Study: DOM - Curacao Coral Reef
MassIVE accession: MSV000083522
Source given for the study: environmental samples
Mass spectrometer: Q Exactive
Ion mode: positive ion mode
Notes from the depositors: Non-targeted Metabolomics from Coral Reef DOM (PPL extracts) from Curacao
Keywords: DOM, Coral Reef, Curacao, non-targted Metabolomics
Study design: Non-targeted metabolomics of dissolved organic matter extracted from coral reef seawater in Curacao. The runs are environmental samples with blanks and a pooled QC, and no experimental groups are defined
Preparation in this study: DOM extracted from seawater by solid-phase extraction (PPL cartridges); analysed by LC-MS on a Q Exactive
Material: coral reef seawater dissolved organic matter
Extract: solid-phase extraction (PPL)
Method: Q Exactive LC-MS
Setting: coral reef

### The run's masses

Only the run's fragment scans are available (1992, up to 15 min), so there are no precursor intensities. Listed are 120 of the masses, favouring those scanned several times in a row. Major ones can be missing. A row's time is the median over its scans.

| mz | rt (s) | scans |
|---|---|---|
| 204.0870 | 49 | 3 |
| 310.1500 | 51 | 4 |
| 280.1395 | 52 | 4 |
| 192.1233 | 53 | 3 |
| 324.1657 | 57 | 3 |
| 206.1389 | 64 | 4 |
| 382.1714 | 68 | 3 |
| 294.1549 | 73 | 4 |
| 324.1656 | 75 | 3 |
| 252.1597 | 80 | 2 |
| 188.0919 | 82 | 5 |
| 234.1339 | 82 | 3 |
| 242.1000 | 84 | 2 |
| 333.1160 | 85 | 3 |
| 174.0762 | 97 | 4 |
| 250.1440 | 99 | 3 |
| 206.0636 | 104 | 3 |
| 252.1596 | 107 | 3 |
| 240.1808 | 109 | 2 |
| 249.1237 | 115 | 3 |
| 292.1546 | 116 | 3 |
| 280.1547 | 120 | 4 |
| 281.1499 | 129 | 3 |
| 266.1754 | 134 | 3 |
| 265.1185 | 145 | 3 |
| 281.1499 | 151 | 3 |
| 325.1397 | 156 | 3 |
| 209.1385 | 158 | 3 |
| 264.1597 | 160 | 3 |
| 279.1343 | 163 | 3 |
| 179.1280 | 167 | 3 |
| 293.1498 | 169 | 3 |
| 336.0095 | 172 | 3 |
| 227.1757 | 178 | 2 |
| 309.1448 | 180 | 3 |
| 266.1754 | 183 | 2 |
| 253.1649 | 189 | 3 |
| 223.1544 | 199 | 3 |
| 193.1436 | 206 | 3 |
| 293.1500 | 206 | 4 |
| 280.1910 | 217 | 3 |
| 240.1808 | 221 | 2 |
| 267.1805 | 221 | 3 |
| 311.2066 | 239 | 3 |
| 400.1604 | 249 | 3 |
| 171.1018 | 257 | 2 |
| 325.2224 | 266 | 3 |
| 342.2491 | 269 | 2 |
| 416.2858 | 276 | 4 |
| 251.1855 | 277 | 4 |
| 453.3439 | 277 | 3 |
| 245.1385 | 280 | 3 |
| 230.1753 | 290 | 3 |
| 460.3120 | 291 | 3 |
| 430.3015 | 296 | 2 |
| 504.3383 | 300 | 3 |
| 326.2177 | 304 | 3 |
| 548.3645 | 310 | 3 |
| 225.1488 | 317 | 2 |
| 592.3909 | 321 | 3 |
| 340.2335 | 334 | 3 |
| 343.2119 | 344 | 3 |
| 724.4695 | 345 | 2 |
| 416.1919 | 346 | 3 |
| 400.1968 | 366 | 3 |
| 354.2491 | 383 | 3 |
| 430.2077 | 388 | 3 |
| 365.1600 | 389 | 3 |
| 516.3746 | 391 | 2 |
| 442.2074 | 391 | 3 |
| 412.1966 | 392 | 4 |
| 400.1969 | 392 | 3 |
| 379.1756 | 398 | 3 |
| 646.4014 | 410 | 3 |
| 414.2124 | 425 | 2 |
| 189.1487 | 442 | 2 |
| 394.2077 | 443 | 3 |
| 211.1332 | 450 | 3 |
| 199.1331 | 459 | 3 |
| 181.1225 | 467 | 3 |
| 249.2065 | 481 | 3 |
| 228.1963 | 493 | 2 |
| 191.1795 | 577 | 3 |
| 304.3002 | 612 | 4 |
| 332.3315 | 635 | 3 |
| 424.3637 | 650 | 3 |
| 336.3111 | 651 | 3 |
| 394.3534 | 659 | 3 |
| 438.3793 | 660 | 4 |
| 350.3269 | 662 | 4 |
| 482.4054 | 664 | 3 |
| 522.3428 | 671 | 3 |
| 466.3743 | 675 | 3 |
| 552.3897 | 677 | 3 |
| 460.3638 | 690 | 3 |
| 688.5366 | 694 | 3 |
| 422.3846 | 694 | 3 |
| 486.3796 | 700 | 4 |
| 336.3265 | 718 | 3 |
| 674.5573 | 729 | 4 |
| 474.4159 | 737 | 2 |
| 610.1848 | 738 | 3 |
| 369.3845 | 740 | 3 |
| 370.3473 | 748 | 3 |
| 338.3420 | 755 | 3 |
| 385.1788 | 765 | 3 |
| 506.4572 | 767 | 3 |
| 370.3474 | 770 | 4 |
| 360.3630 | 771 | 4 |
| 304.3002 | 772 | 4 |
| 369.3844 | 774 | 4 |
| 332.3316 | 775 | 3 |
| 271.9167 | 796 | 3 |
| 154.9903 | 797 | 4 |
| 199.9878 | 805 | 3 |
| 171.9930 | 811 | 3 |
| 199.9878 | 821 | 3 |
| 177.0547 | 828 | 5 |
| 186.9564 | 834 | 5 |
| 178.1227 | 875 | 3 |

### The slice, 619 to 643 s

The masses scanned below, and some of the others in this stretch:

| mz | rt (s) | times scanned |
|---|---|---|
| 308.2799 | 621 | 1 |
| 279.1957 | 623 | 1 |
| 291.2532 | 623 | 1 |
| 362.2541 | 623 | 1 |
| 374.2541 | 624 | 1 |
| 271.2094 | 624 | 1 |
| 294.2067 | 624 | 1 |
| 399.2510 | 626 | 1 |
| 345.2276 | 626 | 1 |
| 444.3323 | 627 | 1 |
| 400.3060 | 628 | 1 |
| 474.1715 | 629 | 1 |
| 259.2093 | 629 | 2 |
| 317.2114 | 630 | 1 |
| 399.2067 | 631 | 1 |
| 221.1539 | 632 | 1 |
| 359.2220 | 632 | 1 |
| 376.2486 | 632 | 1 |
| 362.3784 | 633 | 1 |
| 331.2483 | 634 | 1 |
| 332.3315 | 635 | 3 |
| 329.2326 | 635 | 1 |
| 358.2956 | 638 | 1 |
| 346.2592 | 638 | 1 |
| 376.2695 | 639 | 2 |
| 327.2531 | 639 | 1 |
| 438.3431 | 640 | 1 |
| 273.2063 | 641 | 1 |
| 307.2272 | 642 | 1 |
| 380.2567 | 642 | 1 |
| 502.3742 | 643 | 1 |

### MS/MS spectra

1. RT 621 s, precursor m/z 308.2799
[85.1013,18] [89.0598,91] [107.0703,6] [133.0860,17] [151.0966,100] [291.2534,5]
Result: Tentatively 2-[2-(2-decoxyethoxy)ethoxy]ethanol, CCCCCCCCCCOCCOCCOCCO or a related isomer (C16H34O4, [M+NH4]+). Class: Organooxygen compounds.
Annotated peaks:
291.2534 C16H35O4+ loss of NH3
151.0966 C6H15O4+ loss of C10H23N
107.0703 C4H11O3+
85.1013 C6H13+

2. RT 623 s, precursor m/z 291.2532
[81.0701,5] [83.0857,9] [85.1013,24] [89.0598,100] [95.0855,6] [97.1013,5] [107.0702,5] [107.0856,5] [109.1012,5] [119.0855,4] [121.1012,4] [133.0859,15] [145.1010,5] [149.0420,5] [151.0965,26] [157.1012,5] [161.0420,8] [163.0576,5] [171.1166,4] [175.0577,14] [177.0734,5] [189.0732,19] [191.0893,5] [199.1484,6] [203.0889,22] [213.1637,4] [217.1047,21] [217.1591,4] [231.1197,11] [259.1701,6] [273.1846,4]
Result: Comes out with scan 1, and the two masses fit one molecule, C16H34O4, as [M+NH4]+ there and [M+H]+ here. Tentatively 2-[2-(2-decoxyethoxy)ethoxy]ethanol, CCCCCCCCCCOCCOCCOCCO or a related isomer (C16H34O4, [M+H]+). Class: Organooxygen compounds.
Annotated peaks:
151.0965 C6H15O4+ loss of C10H20
121.1012 C9H13+
119.0855 C9H11+
109.1012 C8H13+
107.0856 C8H11+
107.0702 C4H11O3+ loss of C12H24O
97.1013 C7H13+
95.0855 C7H11+
85.1013 C6H13+
83.0857 C6H11+
81.0701 C6H9+

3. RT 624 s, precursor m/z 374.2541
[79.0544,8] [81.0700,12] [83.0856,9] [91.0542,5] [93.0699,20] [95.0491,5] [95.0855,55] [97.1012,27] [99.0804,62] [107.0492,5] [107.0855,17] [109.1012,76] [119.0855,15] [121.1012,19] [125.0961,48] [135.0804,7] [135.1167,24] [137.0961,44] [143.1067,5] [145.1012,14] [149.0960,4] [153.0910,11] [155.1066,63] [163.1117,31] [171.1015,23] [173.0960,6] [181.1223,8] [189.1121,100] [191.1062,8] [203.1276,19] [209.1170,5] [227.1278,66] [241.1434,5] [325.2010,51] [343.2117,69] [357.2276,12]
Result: C19H36NO6+; most likely C19H32O6 as [M+NH4]+. No structure assigned.
Annotated peaks:
357.2276 C19H33O6+ loss of NH3
343.2117 C18H31O6+ loss of CH5N
325.2010 C18H29O5+
241.1434 C13H21O4+ loss of C6H15NO2
227.1278 C12H19O4+ loss of C7H17NO2
203.1276 C10H19O4+ loss of C9H17NO2
191.1062 C12H15O2+
189.1121 C9H17O4+ loss of C10H19NO2
181.1223 C11H17O2+ loss of C8H19NO4
173.0960 C12H13O+
171.1015 C9H15O3+
163.1117 C11H15O+
155.1066 C9H15O2+
153.0910 C9H13O2+
149.0960 C10H13O+
145.1012 C11H13+
143.1067 C8H15O2+
137.0961 C9H13O+
135.1167 C10H15+
135.0804 C9H11O+
125.0961 C8H13O+
121.1012 C9H13+
119.0855 C9H11+
109.1012 C8H13+
107.0855 C8H11+
107.0492 C7H7O+
99.0804 C6H11O+
97.1012 C7H13+
95.0855 C7H11+
95.0491 C6H7O+
93.0699 C7H9+
91.0542 C7H7+
83.0856 C6H11+
81.0700 C6H9+
79.0544 C6H7+

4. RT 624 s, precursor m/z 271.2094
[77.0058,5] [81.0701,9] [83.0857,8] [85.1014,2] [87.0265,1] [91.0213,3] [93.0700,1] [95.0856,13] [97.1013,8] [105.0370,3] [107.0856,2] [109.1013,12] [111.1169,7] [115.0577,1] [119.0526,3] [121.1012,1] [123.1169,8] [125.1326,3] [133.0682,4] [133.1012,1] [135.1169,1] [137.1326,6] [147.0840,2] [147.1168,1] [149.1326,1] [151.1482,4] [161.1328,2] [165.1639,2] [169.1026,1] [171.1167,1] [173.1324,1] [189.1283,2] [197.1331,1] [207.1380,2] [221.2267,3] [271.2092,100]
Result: C16H31OS+; most likely C16H30OS as [M+H]+. No structure assigned.
Annotated peaks:
271.2092 precursor
221.2267 C16H29+ loss of H2OS
165.1639 C12H21+ loss of C4H10OS
151.1482 C11H19+ loss of C5H12OS
149.1326 C11H17+
147.1168 C11H15+
147.0840 C7H15OS+ loss of C9H16
137.1326 C10H17+ loss of C6H14OS
135.1169 C10H15+
133.1012 C10H13+
133.0682 C6H13OS+ loss of C10H18
125.1326 C9H17+ loss of C7H14OS
123.1169 C9H15+ loss of C7H16OS
121.1012 C9H13+
119.0526 C5H11OS+ loss of C11H20
115.0577 C6H11S+ loss of C10H20O
111.1169 C8H15+ loss of C8H16OS
109.1013 C8H13+ loss of C8H18OS
107.0856 C8H11+
105.0370 C4H9OS+ loss of C12H22
97.1013 C7H13+ loss of C9H18OS
95.0856 C7H11+ loss of C9H20OS
93.0700 C7H9+
91.0213 C3H7OS+ loss of C13H24
87.0265 C4H7S+ loss of C12H24O
85.1014 C6H13+ loss of C10H18OS
83.0857 C6H11+ loss of C10H20OS
81.0701 C6H9+ loss of C10H22OS
77.0058 C2H5OS+ loss of C14H26

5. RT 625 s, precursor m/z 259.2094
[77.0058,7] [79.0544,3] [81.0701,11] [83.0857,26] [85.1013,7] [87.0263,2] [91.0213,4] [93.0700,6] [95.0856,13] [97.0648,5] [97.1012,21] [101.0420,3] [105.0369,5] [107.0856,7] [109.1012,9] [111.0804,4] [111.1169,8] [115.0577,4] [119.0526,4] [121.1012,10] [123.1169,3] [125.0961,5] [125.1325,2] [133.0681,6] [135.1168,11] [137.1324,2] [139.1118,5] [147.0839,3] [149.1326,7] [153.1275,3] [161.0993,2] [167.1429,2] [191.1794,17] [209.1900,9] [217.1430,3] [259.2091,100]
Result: Ion formula probably C15H31OS+.
Annotated peaks:
259.2091 precursor
209.1900 C14H25O+
191.1794 C14H23+
167.1429 C11H19O+
161.0993 C8H17OS+ loss of C7H14
153.1275 C10H17O+
147.0839 C7H15OS+ loss of C8H16
139.1118 C9H15O+
137.1324 C10H17+
135.1168 C10H15+
133.0681 C6H13OS+ loss of C9H18
125.1325 C9H17+ loss of C6H14OS
125.0961 C8H13O+
123.1169 C9H15+
121.1012 C9H13+
119.0526 C5H11OS+ loss of C10H20
115.0577 C6H11S+ loss of C9H20O
111.1169 C8H15+ loss of C7H16OS
111.0804 C7H11O+
109.1012 C8H13+
107.0856 C8H11+
105.0369 C4H9OS+ loss of C11H22
101.0420 C5H9S+ loss of C10H22O
97.1012 C7H13+ loss of C8H18OS
97.0648 C6H9O+
95.0856 C7H11+
93.0700 C7H9+
91.0213 C3H7OS+ loss of C12H24
87.0263 C4H7S+ loss of C11H24O
85.1013 C6H13+ loss of C9H18OS
83.0857 C6H11+ loss of C9H20OS
81.0701 C6H9+
79.0544 C6H7+
77.0058 C2H5OS+ loss of C13H26

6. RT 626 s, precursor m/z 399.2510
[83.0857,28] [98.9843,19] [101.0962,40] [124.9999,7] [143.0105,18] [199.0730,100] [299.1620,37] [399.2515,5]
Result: Putatively Tri(butoxyethyl)phosphate (C18H39O7P, [M+H]+): O(CCOCCCC)P(=O)(OCCOCCCC)OCCOCCCC. (Organic phosphoric acids and derivatives).
Annotated peaks:
399.2515 precursor
299.1620 C12H28O6P+ (*OP(=O)(OCCOCCCC)OCCOCCCC)
199.0730 C6H16O5P+
143.0105 C2H8O5P+
124.9999 C2H6O4P+
101.0962 C6H13O+ (*CCOCCCC)
98.9843 H4O4P+
83.0857 C6H11+

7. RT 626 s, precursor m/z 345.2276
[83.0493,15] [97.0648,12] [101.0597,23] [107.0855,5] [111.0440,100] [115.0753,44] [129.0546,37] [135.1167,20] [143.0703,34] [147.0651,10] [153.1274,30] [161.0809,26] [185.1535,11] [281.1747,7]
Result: C18H33O6+; most likely C18H32O6 as [M+H]+. No structure assigned. Class: Fatty Acyls.
Annotated peaks:
281.1747 C16H25O4+
185.1535 C11H21O2+ loss of C7H12O4
161.0809 C7H13O4+ loss of C11H20O2
153.1274 C10H17O+ loss of C8H16O5
147.0651 C6H11O4+ loss of C12H22O2
143.0703 C7H11O3+
135.1167 C10H15+
129.0546 C6H9O3+
115.0753 C6H11O2+
111.0440 C6H7O2+
107.0855 C8H11+
101.0597 C5H9O2+
97.0648 C6H9O+
83.0493 C5H7O+

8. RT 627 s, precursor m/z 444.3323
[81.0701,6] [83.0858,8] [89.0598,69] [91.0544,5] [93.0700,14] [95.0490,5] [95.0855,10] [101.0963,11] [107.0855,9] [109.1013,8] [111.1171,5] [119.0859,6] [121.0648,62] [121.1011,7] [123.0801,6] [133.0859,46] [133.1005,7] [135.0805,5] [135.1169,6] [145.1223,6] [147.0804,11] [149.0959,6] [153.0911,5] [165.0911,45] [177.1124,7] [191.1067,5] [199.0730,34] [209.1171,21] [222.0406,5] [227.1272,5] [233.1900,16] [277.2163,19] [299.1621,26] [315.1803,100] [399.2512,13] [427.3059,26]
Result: Tentatively CC(C)(C)CC(C)(C)c1ccc(OCCOCCOCCOCCOCCO)cc1 or a related isomer (C24H42O6, [M+NH4]+).
Annotated peaks:
427.3059 C24H43O6+ loss of NH3
315.1803 C16H27O6+ loss of C8H19N
233.1900 C16H25O+
227.1272 C12H19O4+
209.1171 C12H17O3+
191.1067 C12H15O2+
165.0911 C10H13O2+
153.0911 C9H13O2+
149.0959 C10H13O+
147.0804 C10H11O+
145.1223 C8H17O2+
135.1169 C10H15+
135.0805 C9H11O+
133.1005 C10H13+
123.0801 C8H11O+
121.1011 C9H13+
121.0648 C8H9O+
119.0859 C9H11+
111.1171 C8H15+
109.1013 C8H13+
107.0855 C8H11+
101.0963 C6H13O+
95.0855 C7H11+
95.0490 C6H7O+
93.0700 C7H9+
91.0544 C7H7+
83.0858 C6H11+
81.0701 C6H9+
Structure candidates for C24H42O6 [M+NH4]+, most likely first:
CC(C)(C)CC(C)(C)c1ccc(OCCOCCOCCOCCOCCO)cc1 (0.35)
none of these (0.65)

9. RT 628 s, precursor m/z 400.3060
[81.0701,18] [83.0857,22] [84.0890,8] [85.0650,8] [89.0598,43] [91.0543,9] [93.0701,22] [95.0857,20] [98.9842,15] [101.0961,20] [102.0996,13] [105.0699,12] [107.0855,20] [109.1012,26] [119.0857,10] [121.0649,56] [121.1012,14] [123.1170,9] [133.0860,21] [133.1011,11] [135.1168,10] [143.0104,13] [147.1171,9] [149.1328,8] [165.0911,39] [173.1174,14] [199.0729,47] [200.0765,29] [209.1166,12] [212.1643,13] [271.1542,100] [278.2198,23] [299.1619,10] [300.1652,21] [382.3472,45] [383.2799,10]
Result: Tentatively Triton X-45(n=4), CC(C)(C)CC(C)(C)c1ccc(OCCOCCOCCOCCO)cc1 or a related isomer (C22H38O5, [M+NH4]+).
Annotated peaks:
383.2799 C22H39O5+ loss of NH3
271.1542 C14H23O5+ loss of C8H19N
212.1643 C12H22NO2+ loss of C10H20O3
209.1166 C12H17O3+
173.1174 C9H17O3+
165.0911 C10H13O2+
149.1328 C11H17+
147.1171 C11H15+
135.1168 C10H15+
133.1011 C10H13+
123.1170 C9H15+
121.1012 C9H13+
121.0649 C8H9O+
119.0857 C9H11+
109.1012 C8H13+
107.0855 C8H11+
105.0699 C8H9+
101.0961 C6H13O+
95.0857 C7H11+
93.0701 C7H9+
91.0543 C7H7+
85.0650 C5H9O+
83.0857 C6H11+
81.0701 C6H9+
Structure candidates for C22H38O5 [M+NH4]+, most likely first:
Triton X-45(n=4), CC(C)(C)CC(C)(C)c1ccc(OCCOCCOCCOCCO)cc1 (0.35)
none of these (0.65)

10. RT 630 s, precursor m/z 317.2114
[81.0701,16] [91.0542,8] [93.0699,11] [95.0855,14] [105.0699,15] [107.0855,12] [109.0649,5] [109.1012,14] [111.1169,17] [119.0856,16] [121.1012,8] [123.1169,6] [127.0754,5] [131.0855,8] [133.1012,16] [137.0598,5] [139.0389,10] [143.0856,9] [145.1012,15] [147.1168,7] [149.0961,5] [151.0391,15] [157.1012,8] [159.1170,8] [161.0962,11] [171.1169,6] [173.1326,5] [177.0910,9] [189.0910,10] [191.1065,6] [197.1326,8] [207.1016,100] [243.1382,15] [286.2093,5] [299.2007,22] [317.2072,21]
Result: Composition C20H29O3+; not identified further.
Annotated peaks:
299.2007 C20H27O2+ loss of H2O
243.1382 C16H19O2+ loss of C4H10O
207.1016 C12H15O3+ loss of C8H14
197.1326 C15H17+ loss of C5H12O3
191.1065 C12H15O2+ loss of C8H14O
189.0910 C12H13O2+ loss of C8H16O
177.0910 C11H13O2+ loss of C9H16O
173.1326 C13H17+ loss of C7H12O3
171.1169 C13H15+ loss of C7H14O3
161.0962 C11H13O+ loss of C9H16O2
159.1170 C12H15+ loss of C8H14O3
157.1012 C12H13+ loss of C8H16O3
151.0391 C8H7O3+ loss of C12H22
149.0961 C10H13O+ loss of C10H16O2
147.1168 C11H15+ loss of C9H14O3
145.1012 C11H13+ loss of C9H16O3
143.0856 C11H11+ loss of C9H18O3
139.0389 C7H7O3+ loss of C13H22
137.0598 C8H9O2+ loss of C12H20O
133.1012 C10H13+ loss of C10H16O3
131.0855 C10H11+ loss of C10H18O3
127.0754 C7H11O2+ loss of C13H18O
123.1169 C9H15+ loss of C11H14O3
121.1012 C9H13+ loss of C11H16O3
119.0856 C9H11+ loss of C11H18O3
111.1169 C8H15+
109.1012 C8H13+
109.0649 C7H9O+
107.0855 C8H11+
105.0699 C8H9+
95.0855 C7H11+
93.0699 C7H9+
91.0542 C7H7+
81.0701 C6H9+

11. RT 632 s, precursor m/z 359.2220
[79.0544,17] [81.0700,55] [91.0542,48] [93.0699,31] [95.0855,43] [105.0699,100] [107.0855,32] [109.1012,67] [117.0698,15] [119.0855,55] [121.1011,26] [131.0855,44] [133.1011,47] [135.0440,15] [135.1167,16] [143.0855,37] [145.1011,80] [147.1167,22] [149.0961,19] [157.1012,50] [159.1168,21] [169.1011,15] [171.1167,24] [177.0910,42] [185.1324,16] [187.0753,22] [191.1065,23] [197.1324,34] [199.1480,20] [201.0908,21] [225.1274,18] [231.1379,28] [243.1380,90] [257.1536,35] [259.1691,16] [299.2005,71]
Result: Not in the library, but it fragments like 9-hydroxy-1,4a-dimethyl-7-propan-2-yl-2,3,4,9,10,10a-hexahydrophenanthrene-1-carboxylic acid (CC(C)c1ccc2c(c1)C(O)CC1C(C)(C(=O)O)CCCC21C) offset by +42.0106 = +C2H2O. That gives C22H30O4 ([M+H]+). The link is tentative.
Annotated peaks:
231.1379 C15H19O2+ loss of C7H12O2
225.1274 C16H17O+ loss of C6H14O3
201.0908 C13H13O2+ loss of C9H18O2
197.1324 C15H17+ loss of C7H14O4
191.1065 C12H15O2+ loss of C10H16O2
187.0753 C12H11O2+ loss of C10H20O2
185.1324 C14H17+ loss of C8H14O4
177.0910 C11H13O2+ loss of C11H18O2
171.1167 C13H15+ loss of C9H16O4
169.1011 C13H13+ loss of C9H18O4
159.1168 C12H15+
157.1012 C12H13+
149.0961 C10H13O+
147.1167 C11H15+
145.1011 C11H13+
143.0855 C11H11+
133.1011 C10H13+
131.0855 C10H11+
121.1011 C9H13+
119.0855 C9H11+
117.0698 C9H9+
109.1012 C8H13+
107.0855 C8H11+
105.0699 C8H9+
95.0855 C7H11+
93.0699 C7H9+
91.0542 C7H7+
81.0700 C6H9+
79.0544 C6H7+

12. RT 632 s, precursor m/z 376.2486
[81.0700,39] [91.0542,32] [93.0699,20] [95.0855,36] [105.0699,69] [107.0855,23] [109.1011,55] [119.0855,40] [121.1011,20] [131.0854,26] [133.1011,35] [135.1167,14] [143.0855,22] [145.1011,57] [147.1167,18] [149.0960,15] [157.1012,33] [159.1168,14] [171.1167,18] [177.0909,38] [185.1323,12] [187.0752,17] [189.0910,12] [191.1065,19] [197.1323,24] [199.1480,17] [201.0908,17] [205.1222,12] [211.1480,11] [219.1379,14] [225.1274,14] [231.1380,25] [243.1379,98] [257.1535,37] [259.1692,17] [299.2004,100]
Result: Appears at about the same time as scan 11, and together they fit one molecule, C22H30O4, as [M+H]+ there and [M+NH4]+ here. So this ion is probably C22H34NO4+.
Annotated peaks:
299.2004 C20H27O2+ loss of C2H7NO2
259.1692 C17H23O2+ loss of C5H11NO2
257.1535 C17H21O2+ loss of C5H13NO2
243.1379 C16H19O2+ loss of C6H15NO2
231.1380 C15H19O2+ loss of C7H15NO2
219.1379 C14H19O2+ loss of C8H15NO2
211.1480 C16H19+ loss of C6H15NO4
205.1222 C13H17O2+ loss of C9H17NO2
201.0908 C13H13O2+ loss of C9H21NO2
199.1480 C15H19+ loss of C7H15NO4
197.1323 C15H17+ loss of C7H17NO4
191.1065 C12H15O2+ loss of C10H19NO2
189.0910 C12H13O2+ loss of C10H21NO2
187.0752 C12H11O2+ loss of C10H23NO2
185.1323 C14H17+ loss of C8H17NO4
177.0909 C11H13O2+ loss of C11H21NO2
171.1167 C13H15+
159.1168 C12H15+
157.1012 C12H13+
149.0960 C10H13O+
147.1167 C11H15+
145.1011 C11H13+
143.0855 C11H11+
135.1167 C10H15+
133.1011 C10H13+
131.0854 C10H11+
121.1011 C9H13+
119.0855 C9H11+
109.1011 C8H13+
107.0855 C8H11+
105.0699 C8H9+
95.0855 C7H11+
93.0699 C7H9+
91.0542 C7H7+
81.0700 C6H9+

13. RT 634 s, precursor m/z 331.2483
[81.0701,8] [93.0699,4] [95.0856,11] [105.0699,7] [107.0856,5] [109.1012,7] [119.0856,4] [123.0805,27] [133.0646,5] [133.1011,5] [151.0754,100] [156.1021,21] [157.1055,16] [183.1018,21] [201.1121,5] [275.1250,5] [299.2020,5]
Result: C18H35O5+; most likely C18H34O5 as [M+H]+. No structure assigned.
Annotated peaks:
201.1121 C10H17O4+ loss of C8H18O
151.0754 C9H11O2+
133.1011 C10H13+
133.0646 C9H9O+
123.0805 C8H11O+
119.0856 C9H11+
109.1012 C8H13+
107.0856 C8H11+
105.0699 C8H9+
95.0856 C7H11+
93.0699 C7H9+
81.0701 C6H9+

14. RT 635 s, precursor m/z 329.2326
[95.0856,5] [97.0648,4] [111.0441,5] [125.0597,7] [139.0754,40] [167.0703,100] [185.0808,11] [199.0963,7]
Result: C18H33O5+; most likely C18H32O5 as [M+H]+. No structure assigned.
Annotated peaks:
199.0963 C10H15O4+ loss of C8H18O
185.0808 C9H13O4+ loss of C9H20O
167.0703 C9H11O3+
139.0754 C8H11O2+ loss of C10H22O3
125.0597 C7H9O2+
111.0441 C6H7O2+
97.0648 C6H9O+
95.0856 C7H11+

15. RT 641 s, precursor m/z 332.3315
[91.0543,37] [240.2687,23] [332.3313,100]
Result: Composition C23H42N+; not identified further. Class: Benzene and substituted derivatives.
Annotated peaks:
332.3313 precursor
240.2687 C16H34N+ loss of C7H8
91.0543 C7H7+

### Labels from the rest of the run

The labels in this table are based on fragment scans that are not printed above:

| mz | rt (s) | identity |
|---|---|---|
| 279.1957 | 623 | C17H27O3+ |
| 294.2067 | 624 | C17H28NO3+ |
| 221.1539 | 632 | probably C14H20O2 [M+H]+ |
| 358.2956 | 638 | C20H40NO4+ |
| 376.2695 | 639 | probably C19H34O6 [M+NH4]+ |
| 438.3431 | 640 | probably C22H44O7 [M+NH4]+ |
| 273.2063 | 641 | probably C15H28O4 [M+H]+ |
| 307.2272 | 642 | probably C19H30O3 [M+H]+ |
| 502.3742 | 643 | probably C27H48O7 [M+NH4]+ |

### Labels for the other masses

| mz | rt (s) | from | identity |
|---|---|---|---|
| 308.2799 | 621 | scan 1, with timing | probably [M+NH4]+ of the molecule that gives 291.2532 (tentatively 2-[2-(2-decoxyethoxy)ethoxy]ethanol or an isomer), usually a lab contaminant |
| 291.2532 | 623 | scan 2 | tentatively 2-[2-(2-decoxyethoxy)ethoxy]ethanol or an isomer, C16H34O4 [M+H]+, usually a lab contaminant |
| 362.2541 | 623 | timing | probably [M+NH4]+ of the molecule that gives 345.2276 (C18H32O6) |
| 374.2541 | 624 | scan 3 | probably C19H32O6 [M+NH4]+ |
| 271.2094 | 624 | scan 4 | probably C16H30OS [M+H]+ |
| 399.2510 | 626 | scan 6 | putatively Tri(butoxyethyl)phosphate, C18H39O7P [M+H]+, usually a lab contaminant |
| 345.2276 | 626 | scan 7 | probably C18H32O6 [M+H]+ |
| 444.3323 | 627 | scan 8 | tentatively CC(C)(C)CC(C)(C)c1ccc(OCCOCCOCCOCCOCCO)cc1 or an isomer, C24H42O6 [M+NH4]+, usually a lab contaminant |
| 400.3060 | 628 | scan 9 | tentatively Triton X-45(n=4) or an isomer, C22H38O5 [M+NH4]+, usually a lab contaminant |
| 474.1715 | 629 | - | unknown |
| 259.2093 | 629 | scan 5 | tentatively C15H31OS+ |
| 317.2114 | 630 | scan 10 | C20H29O3+ |
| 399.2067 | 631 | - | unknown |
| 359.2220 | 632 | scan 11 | probably C22H30O4 [M+H]+ |
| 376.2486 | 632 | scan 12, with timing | probably [M+NH4]+ of the molecule that gives 359.2220 (C22H30O4) |
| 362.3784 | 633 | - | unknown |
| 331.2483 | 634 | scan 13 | probably C18H34O5 [M+H]+ |
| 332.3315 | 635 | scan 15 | C23H42N+ |
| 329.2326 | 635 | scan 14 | probably C18H32O5 [M+H]+ |
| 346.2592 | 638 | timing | probably [M+NH4]+ of the molecule that gives 329.2326 (C18H32O5) |
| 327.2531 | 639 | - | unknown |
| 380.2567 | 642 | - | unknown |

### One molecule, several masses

- At 623 s, 2 masses probably come from one molecule, tentatively 2-[2-(2-decoxyethoxy)ethoxy]ethanol or an isomer (C16H34O4), usually a lab contaminant: 291.2532 [M+H]+ and 308.2799 [M+NH4]+.
- At 626 s, 2 masses probably come from one molecule, C18H32O6: 345.2276 [M+H]+ and 362.2541 [M+NH4]+.
- At 632 s, 2 masses probably come from one molecule, C22H30O4: 359.2220 [M+H]+ and 376.2486 [M+NH4]+.
- At 635 s, 2 masses probably come from one molecule, C18H32O5: 329.2326 [M+H]+ and 346.2592 [M+NH4]+.